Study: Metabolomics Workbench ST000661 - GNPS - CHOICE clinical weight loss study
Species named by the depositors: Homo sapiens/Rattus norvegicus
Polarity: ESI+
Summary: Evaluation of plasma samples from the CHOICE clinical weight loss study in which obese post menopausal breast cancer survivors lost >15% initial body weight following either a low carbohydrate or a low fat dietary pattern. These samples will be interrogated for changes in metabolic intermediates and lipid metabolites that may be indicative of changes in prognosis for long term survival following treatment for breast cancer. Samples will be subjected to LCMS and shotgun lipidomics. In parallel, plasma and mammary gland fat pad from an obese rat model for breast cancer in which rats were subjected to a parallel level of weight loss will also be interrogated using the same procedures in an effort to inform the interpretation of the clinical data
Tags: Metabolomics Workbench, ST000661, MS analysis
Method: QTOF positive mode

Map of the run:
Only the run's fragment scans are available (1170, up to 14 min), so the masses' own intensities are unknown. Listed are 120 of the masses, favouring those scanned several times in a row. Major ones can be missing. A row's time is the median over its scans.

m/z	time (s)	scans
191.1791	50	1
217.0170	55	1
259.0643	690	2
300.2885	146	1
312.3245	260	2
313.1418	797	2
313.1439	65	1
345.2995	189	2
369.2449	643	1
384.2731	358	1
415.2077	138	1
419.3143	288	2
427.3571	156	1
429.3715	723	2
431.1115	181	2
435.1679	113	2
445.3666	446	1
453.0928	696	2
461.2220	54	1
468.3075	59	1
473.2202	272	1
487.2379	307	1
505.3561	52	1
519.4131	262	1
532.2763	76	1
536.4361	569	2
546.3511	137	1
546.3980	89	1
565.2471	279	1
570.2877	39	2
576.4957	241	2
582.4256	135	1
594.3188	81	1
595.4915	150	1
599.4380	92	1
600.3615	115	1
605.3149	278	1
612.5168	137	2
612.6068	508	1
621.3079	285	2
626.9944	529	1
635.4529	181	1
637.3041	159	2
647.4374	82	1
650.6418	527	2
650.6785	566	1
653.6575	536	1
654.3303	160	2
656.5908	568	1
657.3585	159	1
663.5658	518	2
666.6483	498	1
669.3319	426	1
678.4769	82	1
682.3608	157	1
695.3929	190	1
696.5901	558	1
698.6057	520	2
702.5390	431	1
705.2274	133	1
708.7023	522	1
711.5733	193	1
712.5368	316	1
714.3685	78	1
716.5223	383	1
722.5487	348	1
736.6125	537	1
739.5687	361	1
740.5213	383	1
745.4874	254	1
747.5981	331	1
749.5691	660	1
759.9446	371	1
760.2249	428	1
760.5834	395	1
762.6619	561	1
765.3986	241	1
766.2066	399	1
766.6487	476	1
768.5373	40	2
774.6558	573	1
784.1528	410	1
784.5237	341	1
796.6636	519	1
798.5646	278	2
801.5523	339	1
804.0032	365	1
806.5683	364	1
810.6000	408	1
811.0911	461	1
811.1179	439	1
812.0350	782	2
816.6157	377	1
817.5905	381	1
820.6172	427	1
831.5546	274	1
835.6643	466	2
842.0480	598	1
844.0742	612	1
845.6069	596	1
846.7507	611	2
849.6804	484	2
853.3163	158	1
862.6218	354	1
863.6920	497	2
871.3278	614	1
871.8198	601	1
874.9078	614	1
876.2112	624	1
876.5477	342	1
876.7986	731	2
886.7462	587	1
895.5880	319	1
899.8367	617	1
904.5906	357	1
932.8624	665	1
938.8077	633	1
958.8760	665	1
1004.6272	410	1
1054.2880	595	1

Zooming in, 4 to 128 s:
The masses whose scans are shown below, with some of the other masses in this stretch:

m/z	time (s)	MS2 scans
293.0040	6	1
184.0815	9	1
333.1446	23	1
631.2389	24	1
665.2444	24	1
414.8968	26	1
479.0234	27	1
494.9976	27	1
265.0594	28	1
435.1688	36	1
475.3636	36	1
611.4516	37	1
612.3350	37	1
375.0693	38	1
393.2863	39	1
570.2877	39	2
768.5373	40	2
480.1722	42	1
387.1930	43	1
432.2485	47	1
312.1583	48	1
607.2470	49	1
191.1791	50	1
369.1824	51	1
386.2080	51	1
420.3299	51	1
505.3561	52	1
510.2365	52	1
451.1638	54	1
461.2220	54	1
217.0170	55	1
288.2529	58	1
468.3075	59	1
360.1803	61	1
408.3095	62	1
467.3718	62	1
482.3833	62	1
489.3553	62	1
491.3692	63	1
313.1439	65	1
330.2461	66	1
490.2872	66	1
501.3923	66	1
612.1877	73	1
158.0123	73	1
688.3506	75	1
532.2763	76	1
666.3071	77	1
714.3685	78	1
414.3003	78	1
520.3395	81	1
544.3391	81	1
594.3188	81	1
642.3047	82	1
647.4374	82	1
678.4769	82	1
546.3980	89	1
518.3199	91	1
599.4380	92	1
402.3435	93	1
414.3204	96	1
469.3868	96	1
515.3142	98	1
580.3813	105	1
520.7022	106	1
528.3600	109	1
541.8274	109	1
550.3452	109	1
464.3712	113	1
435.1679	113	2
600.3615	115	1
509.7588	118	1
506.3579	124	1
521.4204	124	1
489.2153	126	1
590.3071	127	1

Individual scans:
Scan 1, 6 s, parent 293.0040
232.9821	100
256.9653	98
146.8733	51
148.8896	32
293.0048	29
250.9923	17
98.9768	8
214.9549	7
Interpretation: Likely inorganic or metal-containing ion. (p = 0.80)

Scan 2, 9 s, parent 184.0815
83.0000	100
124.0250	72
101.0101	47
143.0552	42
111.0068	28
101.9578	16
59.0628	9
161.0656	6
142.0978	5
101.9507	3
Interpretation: No annotation.

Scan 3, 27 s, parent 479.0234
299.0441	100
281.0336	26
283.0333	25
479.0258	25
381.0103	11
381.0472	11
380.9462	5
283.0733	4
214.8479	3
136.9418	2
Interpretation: Ranked ion formulas (unconfirmed): C15H17N2O12P2+ 0.26. Neutral losses: H3PO4 to 381.0472.

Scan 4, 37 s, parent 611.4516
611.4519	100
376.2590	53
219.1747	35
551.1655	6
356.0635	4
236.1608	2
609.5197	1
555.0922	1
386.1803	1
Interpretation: Ranked ion formulas (unconfirmed): C35H63O8+ 0.20.

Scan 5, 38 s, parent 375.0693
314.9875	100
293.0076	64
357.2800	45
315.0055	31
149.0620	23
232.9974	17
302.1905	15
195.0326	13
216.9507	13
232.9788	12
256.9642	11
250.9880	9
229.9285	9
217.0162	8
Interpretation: Likely inorganic or metal-containing ion. This scan alone may not settle the call. (p = 0.71)

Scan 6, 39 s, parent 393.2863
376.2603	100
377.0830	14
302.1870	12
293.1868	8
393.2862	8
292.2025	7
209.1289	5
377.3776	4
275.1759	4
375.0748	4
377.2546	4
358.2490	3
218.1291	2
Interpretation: Tentatively CC(C)(C)C(=O)Nc1cc(NC(=O)C(C)(C)C)cc(NC(=O)C(C)(C)C)c1 (C21H33N3O3, [M+NH4]+). (p = 0.64). Likely class: Benzene and substituted derivatives.
Ranked candidates for C21H33N3O3 [M+NH4]+:
  CC(C)(C)C(=O)Nc1cc(NC(=O)C(C)(C)C)cc(NC(=O)C(C)(C)C)c1 0.64
  N-[3,5-bis(2-methylbutanoylamino)phenyl]-2-methylbutanamide, CCC(C)C(=O)Nc1cc(NC(=O)C(C)CC)cc(NC(=O)C(C)CC)c1 0.05
  not listed 0.31
Fragment ions:
  393.2862 precursor
  376.2603 C21H34N3O3+ loss of NH3
  302.1870 C19H26O3+•
  293.1868 C16H25N2O3+
  292.2025 C16H26N3O2+
  275.1759 C16H23N2O2+
  209.1289 C11H17N2O2+

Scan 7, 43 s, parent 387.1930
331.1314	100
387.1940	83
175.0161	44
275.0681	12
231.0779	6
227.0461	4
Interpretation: Best ion formula, uncertain: C19H32O6P+. (p = 0.66).
Ranked candidates for C19H31O6P [M+H]+:
  CC(C)(C)c1ccc(OP2(=O)OCC(CO)(CO)CO2)c(C(C)(C)C)c1 (in silico) 0.18
  not listed 0.82
Fragment ions:
  387.1940 precursor
  331.1314 C15H24O6P+ loss of C4H8
  275.0681 C11H16O6P+
  231.0779 C10H16O4P+
  175.0161 C6H8O4P+

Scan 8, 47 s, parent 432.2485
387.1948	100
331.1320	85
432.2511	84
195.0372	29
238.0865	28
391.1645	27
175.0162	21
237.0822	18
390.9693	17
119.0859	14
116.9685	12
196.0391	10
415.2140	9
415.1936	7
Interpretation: Ranked ion formulas (unconfirmed): C21H39NO6P+ 0.16. Low-mass fragments fit 119.0859 C9H11+.

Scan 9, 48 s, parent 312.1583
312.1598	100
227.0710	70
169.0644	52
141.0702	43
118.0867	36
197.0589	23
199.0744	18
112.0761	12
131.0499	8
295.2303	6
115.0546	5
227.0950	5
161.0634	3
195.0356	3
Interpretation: [M+H]+ of C19H21NO3, probably Piperettine, O=C(C=CC=CC=Cc1ccc2c(c1)OCO2)N1CCCCC1. (p = 0.71). Likely class: Benzodioxoles.
Ranked candidates for C19H21NO3 [M+H]+:
  Piperettine, O=C(C=CC=CC=Cc1ccc2c(c1)OCO2)N1CCCCC1 0.71
  not listed 0.29
Fragment ions:
  312.1598 precursor
  227.0710 C14H11O3+ from *C(=O)C=CC=CC=Cc1ccc2c(c1)OCO2
  199.0744 C13H11O2+ from *C=CC=CC=Cc1ccc2c(c1)OCO2
  197.0589 C13H9O2+
  169.0644 C12H9O+
  141.0702 C11H9+
  131.0499 C9H7O+
  118.0867 C5H12NO2+
  115.0546 C9H7+
  112.0761 C6H10NO+ from *C(=O)N1CCCCC1

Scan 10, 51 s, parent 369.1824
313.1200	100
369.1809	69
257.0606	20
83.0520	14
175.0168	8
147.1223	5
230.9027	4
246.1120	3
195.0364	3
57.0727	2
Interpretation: Best ion formula, uncertain: C21H25N2O4+. This scan alone may not settle the call. (p = 0.66).
Fragment ions:
  369.1809 precursor
  313.1200 C17H17N2O4+ loss of C4H8

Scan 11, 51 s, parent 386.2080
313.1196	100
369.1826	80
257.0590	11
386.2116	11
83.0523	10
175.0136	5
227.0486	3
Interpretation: Best ion formula, uncertain: C19H33NO5P+. (p = 0.57).
Fragment ions:
  386.2116 precursor
  369.1826 C19H30O5P+ loss of NH3
  313.1196 C15H22O5P+ loss of C4H11N
  257.0590 C11H14O5P+

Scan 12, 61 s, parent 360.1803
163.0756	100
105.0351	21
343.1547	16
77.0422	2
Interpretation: [M+NH4]+ of C20H22O5; a weak lead is Di(propylene glycol) dibenzoate, CC(COCC(C)OC(=O)c1ccccc1)OC(=O)c1ccccc1 or something close to it. (p = 0.58).
Ranked candidates for C20H22O5 [M+NH4]+:
  Di(propylene glycol) dibenzoate, CC(COCC(C)OC(=O)c1ccccc1)OC(=O)c1ccccc1 0.40
  3-(3-benzoyloxypropoxy)propyl benzoate, O=C(OCCCOCCCOC(=O)c1ccccc1)c1ccccc1 0.08
  2-(2-benzoyloxypropoxy)propyl benzoate, CC(COC(=O)c1ccccc1)OCC(C)OC(=O)c1ccccc1 0.04
  2-(1-benzoyloxypropan-2-yloxy)propyl benzoate, CC(COC(=O)c1ccccc1)OC(C)COC(=O)c1ccccc1 0.03
  not listed 0.45
Fragment ions:
  343.1547 C20H23O5+ loss of NH3
  163.0756 C10H11O2+

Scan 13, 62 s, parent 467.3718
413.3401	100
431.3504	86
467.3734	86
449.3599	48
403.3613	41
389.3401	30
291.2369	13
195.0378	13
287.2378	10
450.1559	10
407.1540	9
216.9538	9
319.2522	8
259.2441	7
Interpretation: Neutral losses: 3 H2O to 413.3401.

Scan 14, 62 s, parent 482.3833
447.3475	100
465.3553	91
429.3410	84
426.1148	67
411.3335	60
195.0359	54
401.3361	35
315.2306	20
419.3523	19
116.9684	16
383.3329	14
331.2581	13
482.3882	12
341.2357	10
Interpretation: Best ion formula, uncertain: C28H52NO5+. This scan alone may not settle the call.

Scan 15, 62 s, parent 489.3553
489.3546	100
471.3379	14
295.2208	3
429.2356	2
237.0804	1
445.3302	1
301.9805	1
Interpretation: Best ion formula, uncertain: C28H50NaO5+. Another ion of the same compound would help confirm this.

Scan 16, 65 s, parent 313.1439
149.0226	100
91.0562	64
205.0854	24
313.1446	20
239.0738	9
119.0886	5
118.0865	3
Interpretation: Likely Benzyl butyl phthalate, CCCCOC(=O)c1ccccc1C(=O)OCc1ccccc1 or a close isomer (C19H20O4, [M+H]+). (p = 0.77). Likely class: Benzene and substituted derivatives. This scan alone may not settle the call.
Fragment ions:
  313.1446 precursor
  205.0854 C12H13O3+
  149.0226 C8H5O3+

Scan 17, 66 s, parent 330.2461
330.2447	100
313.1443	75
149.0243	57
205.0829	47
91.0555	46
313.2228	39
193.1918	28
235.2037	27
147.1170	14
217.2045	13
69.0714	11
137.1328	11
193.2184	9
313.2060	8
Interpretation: Low-mass fragments fit 137.1328 C10H17+.

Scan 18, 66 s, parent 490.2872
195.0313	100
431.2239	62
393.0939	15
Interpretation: The ion is C22H46NNaO7P+. This scan alone may not settle the call.

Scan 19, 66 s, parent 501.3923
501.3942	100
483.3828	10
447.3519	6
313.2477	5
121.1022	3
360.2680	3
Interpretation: Best ion formula, uncertain: C32H53O4+. (p = 0.90).
Fragment ions:
  501.3942 precursor
  483.3828 C32H51O3+ loss of H2O
  360.2680 C23H36O3+•
  121.1022 C9H13+

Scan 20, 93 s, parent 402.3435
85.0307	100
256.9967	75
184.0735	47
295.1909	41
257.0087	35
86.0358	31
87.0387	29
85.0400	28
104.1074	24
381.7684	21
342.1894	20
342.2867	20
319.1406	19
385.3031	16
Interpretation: Low-mass fragments fit 104.1074 C5H14NO+, 85.0400 C3H5N2O+. Possible markers: 104.1074 (choline).

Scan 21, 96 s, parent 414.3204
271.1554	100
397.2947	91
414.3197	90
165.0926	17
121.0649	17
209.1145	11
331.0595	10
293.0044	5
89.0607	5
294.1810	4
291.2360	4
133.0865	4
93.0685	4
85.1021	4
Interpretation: Likely formula C23H40O5 ([M+NH4]+, ion C23H44NO5+). (p = 0.94).
Fragment ions:
  414.3197 precursor
  397.2947 C23H41O5+ loss of NH3
  271.1554 C14H23O5+
  121.0649 C8H9O+

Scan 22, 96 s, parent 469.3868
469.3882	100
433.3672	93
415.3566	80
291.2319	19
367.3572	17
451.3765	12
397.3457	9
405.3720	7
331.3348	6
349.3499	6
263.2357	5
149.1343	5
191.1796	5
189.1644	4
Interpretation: Likely formula C28H52O5 ([M+H]+, ion C28H53O5+). (p = 0.85).
Fragment ions:
  469.3882 precursor
  451.3765 C28H51O4+ loss of H2O
  433.3672 C28H49O3+ loss of 2 H2O
  415.3566 C28H47O2+ loss of 3 H2O
  405.3720 C27H49O2+ loss of CH2O2 + H2O
  397.3457 C28H45O+
  367.3572 C24H47O2+
  331.3348 C24H43+
  263.2357 C18H31O+
  191.1796 C14H23+
  189.1644 C14H21+

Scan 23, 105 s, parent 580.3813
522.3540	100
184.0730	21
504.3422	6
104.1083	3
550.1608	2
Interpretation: Ranked ion formulas (unconfirmed): C32H54NO8+ 0.19.

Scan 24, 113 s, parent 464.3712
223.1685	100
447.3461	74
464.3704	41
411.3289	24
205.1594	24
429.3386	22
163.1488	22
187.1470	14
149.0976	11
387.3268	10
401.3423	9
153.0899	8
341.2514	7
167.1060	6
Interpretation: Best ion formula, uncertain: C28H50NO4+. (p = 0.81).
Fragment ions:
  464.3704 precursor
  447.3461 C28H47O4+ loss of NH3
  429.3386 C28H45O3+ loss of H2O + NH3
  411.3289 C28H43O2+ loss of 2 H2O + NH3
  401.3423 C27H45O2+ loss of CH5NO2
  387.3268 C26H43O2+ loss of C2H7NO2
  223.1685 C14H23O2+
  205.1594 C14H21O+
  167.1060 C10H15O2+
  163.1488 C12H19+

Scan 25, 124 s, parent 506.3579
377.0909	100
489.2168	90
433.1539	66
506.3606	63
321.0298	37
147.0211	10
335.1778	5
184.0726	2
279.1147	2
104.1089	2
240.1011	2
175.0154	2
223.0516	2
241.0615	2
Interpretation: Best ion formula, uncertain: C26H53NO6P+. Some main peaks are unassigned, so the spectrum may be mixed.

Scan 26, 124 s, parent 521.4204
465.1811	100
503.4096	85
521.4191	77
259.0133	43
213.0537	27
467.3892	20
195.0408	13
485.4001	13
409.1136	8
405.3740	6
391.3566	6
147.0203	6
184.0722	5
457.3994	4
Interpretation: Best ion formula, uncertain: C32H57O5+. This scan alone may not settle the call.

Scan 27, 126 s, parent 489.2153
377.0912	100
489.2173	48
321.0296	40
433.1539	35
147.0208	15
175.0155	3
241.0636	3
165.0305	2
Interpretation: Best ion formula, uncertain: C23H39O7P2+. Another ion of the same compound would help confirm this. (p = 0.76).
Fragment ions:
  489.2173 precursor
  433.1539 C19H31O7P2+ loss of C4H8
  377.0912 C15H23O7P2+
  321.0296 C11H15O7P2+
  147.0208 C5H8O3P+

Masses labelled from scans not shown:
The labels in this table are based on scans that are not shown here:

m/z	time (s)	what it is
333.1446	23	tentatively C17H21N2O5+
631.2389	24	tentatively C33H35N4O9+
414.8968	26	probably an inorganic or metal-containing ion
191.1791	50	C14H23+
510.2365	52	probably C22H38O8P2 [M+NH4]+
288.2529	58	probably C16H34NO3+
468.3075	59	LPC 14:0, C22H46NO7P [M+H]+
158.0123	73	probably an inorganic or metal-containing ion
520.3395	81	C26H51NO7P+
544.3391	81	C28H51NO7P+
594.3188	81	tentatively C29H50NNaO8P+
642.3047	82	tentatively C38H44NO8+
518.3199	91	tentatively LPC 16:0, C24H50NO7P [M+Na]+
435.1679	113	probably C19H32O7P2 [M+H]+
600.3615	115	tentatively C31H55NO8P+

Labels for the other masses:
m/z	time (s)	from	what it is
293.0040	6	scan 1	probably an inorganic or metal-containing ion
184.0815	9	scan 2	unlabelled
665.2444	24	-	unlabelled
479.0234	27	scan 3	unlabelled
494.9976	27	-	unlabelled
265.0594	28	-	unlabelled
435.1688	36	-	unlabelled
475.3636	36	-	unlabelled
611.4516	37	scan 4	unlabelled
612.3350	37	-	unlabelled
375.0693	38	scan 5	probably an inorganic or metal-containing ion
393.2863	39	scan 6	tentatively CC(C)(C)C(=O)Nc1cc(NC(=O)C(C)(C)C)cc(NC(=O)C(C)(C)C)c1, C21H33N3O3 [M+NH4]+, usually a lab contaminant
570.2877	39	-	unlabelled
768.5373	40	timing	probably [2M+NH4]+ of the molecule that gives 393.2863 (C21H33N3O3), usually a lab contaminant
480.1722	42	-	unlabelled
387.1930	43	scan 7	tentatively C19H32O6P+
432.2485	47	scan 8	unlabelled
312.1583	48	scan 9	likely Piperettine, C19H21NO3 [M+H]+
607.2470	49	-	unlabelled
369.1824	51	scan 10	tentatively C21H25N2O4+
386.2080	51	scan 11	tentatively C19H33NO5P+
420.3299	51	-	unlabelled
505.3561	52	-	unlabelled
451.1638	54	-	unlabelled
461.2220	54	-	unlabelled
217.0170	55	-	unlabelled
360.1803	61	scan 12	tentatively Di(propylene glycol) dibenzoate or an isomer, C20H22O5 [M+NH4]+, usually a lab contaminant
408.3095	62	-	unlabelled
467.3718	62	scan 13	unlabelled
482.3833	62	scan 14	tentatively C28H52NO5+
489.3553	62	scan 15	tentatively C28H50NaO5+
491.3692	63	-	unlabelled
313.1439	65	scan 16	likely Benzyl butyl phthalate or an isomer, C19H20O4 [M+H]+, usually a lab contaminant
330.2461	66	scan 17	unlabelled
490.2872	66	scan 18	probably C22H46NNaO7P+
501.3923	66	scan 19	tentatively C32H53O4+
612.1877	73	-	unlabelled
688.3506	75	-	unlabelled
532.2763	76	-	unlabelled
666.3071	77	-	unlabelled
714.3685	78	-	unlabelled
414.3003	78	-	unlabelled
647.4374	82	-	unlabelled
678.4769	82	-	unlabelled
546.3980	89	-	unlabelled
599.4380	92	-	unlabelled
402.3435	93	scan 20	unlabelled
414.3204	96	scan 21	probably C23H40O5 [M+NH4]+
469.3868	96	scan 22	probably C28H52O5 [M+H]+
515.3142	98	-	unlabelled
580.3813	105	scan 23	unlabelled
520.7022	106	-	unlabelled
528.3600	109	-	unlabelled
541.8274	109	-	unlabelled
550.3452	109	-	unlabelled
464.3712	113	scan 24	tentatively C28H50NO4+
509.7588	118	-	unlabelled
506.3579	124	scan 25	tentatively C26H53NO6P+ (the spectrum may be mixed)
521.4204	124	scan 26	tentatively C32H57O5+
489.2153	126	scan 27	tentatively C23H39O7P2+
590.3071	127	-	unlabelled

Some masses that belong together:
- At 39 s, 2 masses probably come from one molecule, tentatively CC(C)(C)C(=O)Nc1cc(NC(=O)C(C)(C)C)cc(NC(=O)C(C)(C)C)c1 (C21H33N3O3), usually a lab contaminant: 393.2863 [M+NH4]+ and 768.5373 [2M+NH4]+.